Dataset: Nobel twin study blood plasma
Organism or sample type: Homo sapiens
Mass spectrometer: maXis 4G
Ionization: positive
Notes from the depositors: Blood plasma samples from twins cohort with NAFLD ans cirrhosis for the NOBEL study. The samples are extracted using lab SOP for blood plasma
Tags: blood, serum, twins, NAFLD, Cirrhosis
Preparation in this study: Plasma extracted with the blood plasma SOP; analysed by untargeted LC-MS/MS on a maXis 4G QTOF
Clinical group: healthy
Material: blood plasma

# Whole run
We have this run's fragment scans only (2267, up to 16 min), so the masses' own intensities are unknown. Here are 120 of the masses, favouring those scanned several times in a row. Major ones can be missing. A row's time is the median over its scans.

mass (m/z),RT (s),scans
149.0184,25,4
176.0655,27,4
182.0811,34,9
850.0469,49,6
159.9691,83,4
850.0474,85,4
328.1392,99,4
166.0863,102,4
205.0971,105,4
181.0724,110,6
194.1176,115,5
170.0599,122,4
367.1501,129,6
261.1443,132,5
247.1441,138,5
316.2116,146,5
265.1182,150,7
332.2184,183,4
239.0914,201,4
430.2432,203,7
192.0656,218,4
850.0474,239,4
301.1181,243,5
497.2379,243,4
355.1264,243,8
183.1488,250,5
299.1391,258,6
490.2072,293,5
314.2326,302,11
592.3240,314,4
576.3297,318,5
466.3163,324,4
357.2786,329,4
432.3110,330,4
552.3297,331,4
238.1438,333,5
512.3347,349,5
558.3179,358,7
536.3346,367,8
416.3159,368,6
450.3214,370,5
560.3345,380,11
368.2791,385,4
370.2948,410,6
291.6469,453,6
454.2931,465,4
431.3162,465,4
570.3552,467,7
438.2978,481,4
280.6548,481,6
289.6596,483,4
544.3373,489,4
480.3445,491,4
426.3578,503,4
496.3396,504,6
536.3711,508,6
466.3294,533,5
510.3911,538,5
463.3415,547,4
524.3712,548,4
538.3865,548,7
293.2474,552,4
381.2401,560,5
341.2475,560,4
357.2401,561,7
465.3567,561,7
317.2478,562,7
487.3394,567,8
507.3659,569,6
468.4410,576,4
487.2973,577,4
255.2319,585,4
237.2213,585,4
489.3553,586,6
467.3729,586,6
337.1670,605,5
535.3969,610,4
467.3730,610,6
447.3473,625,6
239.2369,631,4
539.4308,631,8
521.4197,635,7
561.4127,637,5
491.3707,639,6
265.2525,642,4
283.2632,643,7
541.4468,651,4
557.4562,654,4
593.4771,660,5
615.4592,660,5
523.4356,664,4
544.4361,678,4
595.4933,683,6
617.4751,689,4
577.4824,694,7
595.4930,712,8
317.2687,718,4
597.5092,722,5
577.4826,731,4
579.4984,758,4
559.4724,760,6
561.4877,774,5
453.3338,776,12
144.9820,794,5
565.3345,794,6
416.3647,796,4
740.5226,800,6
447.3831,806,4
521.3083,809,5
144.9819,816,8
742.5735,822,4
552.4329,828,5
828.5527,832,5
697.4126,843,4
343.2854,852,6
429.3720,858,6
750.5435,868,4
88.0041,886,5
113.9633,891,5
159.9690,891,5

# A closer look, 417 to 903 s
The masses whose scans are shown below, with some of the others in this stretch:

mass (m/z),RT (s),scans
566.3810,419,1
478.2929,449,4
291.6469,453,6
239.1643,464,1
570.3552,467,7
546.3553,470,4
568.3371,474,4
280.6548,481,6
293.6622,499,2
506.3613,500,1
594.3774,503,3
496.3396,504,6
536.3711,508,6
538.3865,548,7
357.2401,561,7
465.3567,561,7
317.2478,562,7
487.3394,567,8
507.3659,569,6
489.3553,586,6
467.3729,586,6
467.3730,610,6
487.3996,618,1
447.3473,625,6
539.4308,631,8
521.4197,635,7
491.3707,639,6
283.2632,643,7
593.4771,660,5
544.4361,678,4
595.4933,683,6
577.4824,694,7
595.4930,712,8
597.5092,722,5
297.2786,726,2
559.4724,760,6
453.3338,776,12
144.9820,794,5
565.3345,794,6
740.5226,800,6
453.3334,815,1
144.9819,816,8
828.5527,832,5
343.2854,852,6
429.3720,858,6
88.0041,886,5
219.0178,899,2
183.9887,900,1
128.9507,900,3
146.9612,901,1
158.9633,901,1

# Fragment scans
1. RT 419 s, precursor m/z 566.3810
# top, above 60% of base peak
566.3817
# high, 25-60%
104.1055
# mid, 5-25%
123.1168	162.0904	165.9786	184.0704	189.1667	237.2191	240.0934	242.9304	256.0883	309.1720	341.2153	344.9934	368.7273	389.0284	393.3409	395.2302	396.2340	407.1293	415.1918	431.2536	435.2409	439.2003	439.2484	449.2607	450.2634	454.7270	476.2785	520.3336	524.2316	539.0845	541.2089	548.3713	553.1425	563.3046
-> Ion formula probably C28H57NO8P+.

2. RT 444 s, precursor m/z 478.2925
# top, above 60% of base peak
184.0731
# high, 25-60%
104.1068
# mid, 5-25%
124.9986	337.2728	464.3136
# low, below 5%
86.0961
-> Ion formula C23H45NO7P+; adduct and structure open. Confidence 1.00. Class: Glycerophospholipids.
Peak assignments: 337.2728 = C21H37O3+; 184.0731 = C5H15NO4P+; 124.9986 = C2H6O4P+; 104.1068 = C5H14NO+; 86.0961 = C5H12N+

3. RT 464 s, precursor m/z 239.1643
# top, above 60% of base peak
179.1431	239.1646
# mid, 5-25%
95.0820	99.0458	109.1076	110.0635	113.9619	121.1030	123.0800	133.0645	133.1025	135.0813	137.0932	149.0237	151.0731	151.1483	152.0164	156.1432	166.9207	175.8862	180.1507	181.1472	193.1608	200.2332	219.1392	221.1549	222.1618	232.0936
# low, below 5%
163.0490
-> Ion formula C14H23O3+; adduct and structure open. Confidence 0.92.
Peak assignments: 239.1646 = precursor; 179.1431 = C12H19O+; 151.1483 = C11H19+; 123.0800 = C8H11O+

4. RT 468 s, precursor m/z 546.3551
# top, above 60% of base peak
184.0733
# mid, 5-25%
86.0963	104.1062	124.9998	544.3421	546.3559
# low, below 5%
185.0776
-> Level 3: LPC 20:3 | C28H52NO7P | [M+H]+.
Peak assignments: 546.3559 = precursor; 184.0733 = C5H15NO4P+; 124.9998 = C2H6O4P+; 104.1062 = C5H14NO+; 86.0963 = C5H12N+

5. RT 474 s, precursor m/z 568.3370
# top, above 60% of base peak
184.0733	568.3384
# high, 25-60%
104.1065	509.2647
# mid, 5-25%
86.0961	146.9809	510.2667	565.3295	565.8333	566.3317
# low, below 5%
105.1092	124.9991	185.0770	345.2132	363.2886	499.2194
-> Comes out with scan 4, and the two masses fit one molecule, C28H52NO7P, as [M+H]+ there and [M+Na]+ here. The ion is then C28H52NNaO7P+.
Peak assignments: 568.3384 = precursor; 363.2886 = C23H39O3+; 146.9809 = C2H5NaO4P+; 104.1065 = C5H14NO+; 86.0961 = C5H12N+

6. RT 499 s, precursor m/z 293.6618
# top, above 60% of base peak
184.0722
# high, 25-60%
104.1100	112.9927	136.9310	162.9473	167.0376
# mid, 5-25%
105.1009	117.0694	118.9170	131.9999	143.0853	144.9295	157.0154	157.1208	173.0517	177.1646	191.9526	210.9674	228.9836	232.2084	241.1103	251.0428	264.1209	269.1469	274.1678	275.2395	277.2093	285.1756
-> No confident match or formula.

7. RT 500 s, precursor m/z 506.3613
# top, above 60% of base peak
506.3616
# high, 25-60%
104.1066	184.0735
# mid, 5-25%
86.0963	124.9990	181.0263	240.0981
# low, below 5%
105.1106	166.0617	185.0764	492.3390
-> A weak lead: LPC O-18:2, C26H52NO6P, [M+H]+. Confidence 0.51.
Peak assignments: 506.3616 = precursor; 240.0981 = C8H19NO5P+; 184.0735 = C5H15NO4P+; 181.0263 = C5H10O5P+; 166.0617 = C5H13NO3P+; 124.9990 = C2H6O4P+; 104.1066 = C5H14NO+; 86.0963 = C5H12N+

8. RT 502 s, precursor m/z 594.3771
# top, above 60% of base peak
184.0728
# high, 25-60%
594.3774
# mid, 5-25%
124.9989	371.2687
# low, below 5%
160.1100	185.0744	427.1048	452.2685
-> Ion formula C29H57NO9P+; adduct and structure open. Confidence 0.91. Class: Glycerophospholipids.
Peak assignments: 594.3774 = precursor; 184.0728 = C5H15NO4P+; 124.9989 = C2H6O4P+

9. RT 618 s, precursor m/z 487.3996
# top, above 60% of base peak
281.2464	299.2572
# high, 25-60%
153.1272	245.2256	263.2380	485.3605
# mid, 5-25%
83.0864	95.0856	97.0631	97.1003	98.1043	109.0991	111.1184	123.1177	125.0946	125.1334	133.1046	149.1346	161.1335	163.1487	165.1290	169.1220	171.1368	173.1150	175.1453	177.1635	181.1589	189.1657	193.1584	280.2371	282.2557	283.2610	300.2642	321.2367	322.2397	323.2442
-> Likely formula C28H54O6 ([M+H]+, ion C28H55O6+). Confidence 0.95. Class: Fatty Acyls.
Peak assignments: 299.2572 = C18H35O3+; 281.2464 = C18H33O2+; 245.2256 = C18H29+; 193.1584 = C13H21O+; 181.1589 = C12H21O+; 177.1635 = C13H21+; 171.1368 = C10H19O2+; 169.1220 = C10H17O2+; 163.1487 = C12H19+; 153.1272 = C10H17O+; 97.1003 = C7H13+; 95.0856 = C7H11+

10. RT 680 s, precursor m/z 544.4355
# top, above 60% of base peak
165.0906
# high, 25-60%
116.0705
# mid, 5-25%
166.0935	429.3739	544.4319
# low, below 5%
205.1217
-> Low-mass fragments fit 165.0906 C10H13O2+, 116.0705 C5H10NO2+.

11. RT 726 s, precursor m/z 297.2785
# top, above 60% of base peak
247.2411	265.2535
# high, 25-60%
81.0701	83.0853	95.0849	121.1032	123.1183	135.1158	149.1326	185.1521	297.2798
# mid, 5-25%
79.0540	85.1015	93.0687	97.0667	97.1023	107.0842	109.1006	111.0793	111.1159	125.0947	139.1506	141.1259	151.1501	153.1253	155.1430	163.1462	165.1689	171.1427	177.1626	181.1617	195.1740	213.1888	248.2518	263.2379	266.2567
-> Ion formula C19H37O2+; adduct and structure open. Confidence 0.99.
Peak assignments: 297.2798 = precursor; 247.2411 = C18H31+; 195.1740 = C13H23O+; 155.1430 = C10H19O+; 149.1326 = C11H17+; 135.1158 = C10H15+; 111.1159 = C8H15+; 111.0793 = C7H11O+; 109.1006 = C8H13+; 95.0849 = C7H11+; 93.0687 = C7H9+; 85.1015 = C6H13+; 83.0853 = C6H11+; 81.0701 = C6H9+; 79.0540 = C6H7+

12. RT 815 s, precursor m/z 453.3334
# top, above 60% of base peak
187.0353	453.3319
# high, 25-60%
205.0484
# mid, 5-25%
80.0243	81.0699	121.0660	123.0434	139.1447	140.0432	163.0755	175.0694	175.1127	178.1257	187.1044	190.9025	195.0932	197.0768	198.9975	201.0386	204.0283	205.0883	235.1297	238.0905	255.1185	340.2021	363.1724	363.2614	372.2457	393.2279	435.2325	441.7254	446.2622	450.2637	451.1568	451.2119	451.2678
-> Low-mass fragments fit 123.0434 C7H7O2+, 81.0699 C6H9+, 80.0243 C3H2N3+.

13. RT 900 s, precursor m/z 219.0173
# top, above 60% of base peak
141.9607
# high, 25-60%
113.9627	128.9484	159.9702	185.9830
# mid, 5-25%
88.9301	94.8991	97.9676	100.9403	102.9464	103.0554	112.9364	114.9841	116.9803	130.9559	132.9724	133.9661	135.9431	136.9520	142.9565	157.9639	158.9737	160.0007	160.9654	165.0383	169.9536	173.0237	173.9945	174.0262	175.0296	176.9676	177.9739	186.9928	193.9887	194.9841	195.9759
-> Reads as inorganic or metal-containing ion. Confidence 0.65.

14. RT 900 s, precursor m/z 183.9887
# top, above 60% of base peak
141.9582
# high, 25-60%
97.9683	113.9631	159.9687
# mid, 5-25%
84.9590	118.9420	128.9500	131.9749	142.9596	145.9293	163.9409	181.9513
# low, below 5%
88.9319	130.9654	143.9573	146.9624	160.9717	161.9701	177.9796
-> Reads as inorganic or metal-containing ion. Confidence 0.80.

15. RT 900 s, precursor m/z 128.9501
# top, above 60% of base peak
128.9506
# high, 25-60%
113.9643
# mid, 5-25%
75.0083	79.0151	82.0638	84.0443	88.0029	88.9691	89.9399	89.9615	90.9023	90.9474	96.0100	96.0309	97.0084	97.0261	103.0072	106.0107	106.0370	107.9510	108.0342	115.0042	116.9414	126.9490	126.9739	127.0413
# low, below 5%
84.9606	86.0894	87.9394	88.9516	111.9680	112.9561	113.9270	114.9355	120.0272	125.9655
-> Ion formula probably C2H3Cl2O2+. This scan alone may not settle the call. Much of the strong signal is not assigned to this ion.

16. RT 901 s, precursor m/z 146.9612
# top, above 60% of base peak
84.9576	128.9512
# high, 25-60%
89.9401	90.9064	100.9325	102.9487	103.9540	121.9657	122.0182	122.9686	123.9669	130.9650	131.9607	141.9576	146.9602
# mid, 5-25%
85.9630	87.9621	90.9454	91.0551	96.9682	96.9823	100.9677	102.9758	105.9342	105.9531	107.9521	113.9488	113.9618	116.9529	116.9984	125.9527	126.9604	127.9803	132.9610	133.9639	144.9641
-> Reads as inorganic or metal-containing ion. Confidence 0.65.

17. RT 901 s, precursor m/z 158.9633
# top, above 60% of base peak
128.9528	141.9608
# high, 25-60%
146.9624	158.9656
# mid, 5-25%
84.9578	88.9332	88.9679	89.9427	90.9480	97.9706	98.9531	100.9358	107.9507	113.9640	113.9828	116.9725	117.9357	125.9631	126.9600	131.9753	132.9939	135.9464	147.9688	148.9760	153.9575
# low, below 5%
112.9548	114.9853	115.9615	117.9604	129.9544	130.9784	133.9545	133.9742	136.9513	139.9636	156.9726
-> Reads as salt cluster ion. Confidence 0.80.

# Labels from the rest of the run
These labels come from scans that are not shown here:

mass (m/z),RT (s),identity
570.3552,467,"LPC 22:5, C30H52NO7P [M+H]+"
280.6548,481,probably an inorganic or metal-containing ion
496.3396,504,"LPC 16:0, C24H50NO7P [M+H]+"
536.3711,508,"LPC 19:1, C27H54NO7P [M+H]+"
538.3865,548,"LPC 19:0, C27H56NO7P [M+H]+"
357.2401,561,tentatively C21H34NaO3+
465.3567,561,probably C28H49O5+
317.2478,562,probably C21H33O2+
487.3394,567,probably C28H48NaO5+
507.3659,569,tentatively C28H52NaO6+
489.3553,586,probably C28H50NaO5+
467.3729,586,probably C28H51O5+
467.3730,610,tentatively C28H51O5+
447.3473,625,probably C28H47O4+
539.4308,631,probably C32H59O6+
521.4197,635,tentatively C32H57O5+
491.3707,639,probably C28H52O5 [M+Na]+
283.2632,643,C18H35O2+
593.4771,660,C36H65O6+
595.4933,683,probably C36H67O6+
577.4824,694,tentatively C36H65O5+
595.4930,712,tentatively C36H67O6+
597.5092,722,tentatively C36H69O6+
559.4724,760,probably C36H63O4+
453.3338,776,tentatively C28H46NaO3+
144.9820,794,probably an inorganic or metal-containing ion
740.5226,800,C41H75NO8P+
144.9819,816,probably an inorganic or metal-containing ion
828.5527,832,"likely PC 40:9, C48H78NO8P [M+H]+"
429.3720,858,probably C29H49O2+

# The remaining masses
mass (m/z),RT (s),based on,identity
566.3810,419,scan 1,tentatively C28H57NO8P+
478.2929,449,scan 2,C23H45NO7P+
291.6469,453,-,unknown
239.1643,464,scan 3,C14H23O3+
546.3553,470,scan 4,"LPC 20:3, C28H52NO7P [M+H]+"
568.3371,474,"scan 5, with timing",probably [M+Na]+ of the molecule that gives 546.3553 (LPC 20:3)
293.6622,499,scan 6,unknown
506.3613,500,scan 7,"tentatively LPC O-18:2, C26H52NO6P [M+H]+"
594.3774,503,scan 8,C29H57NO9P+
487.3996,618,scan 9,probably C28H54O6 [M+H]+
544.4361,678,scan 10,unknown
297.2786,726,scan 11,C19H37O2+
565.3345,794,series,"probably an ethoxylated polymer, in a series with steps of C2H4O"
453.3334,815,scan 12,unknown
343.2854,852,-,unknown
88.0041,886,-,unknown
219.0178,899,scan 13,probably an inorganic or metal-containing ion
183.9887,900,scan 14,probably an inorganic or metal-containing ion
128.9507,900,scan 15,tentatively C2H3Cl2O2+ (the spectrum may be mixed)
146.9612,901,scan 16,probably an inorganic or metal-containing ion
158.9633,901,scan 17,probably a salt cluster ion

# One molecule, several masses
- At 470 s, 2 masses probably come from one molecule, LPC 20:3 (C28H52NO7P): 546.3553 [M+H]+ and 568.3371 [M+Na]+.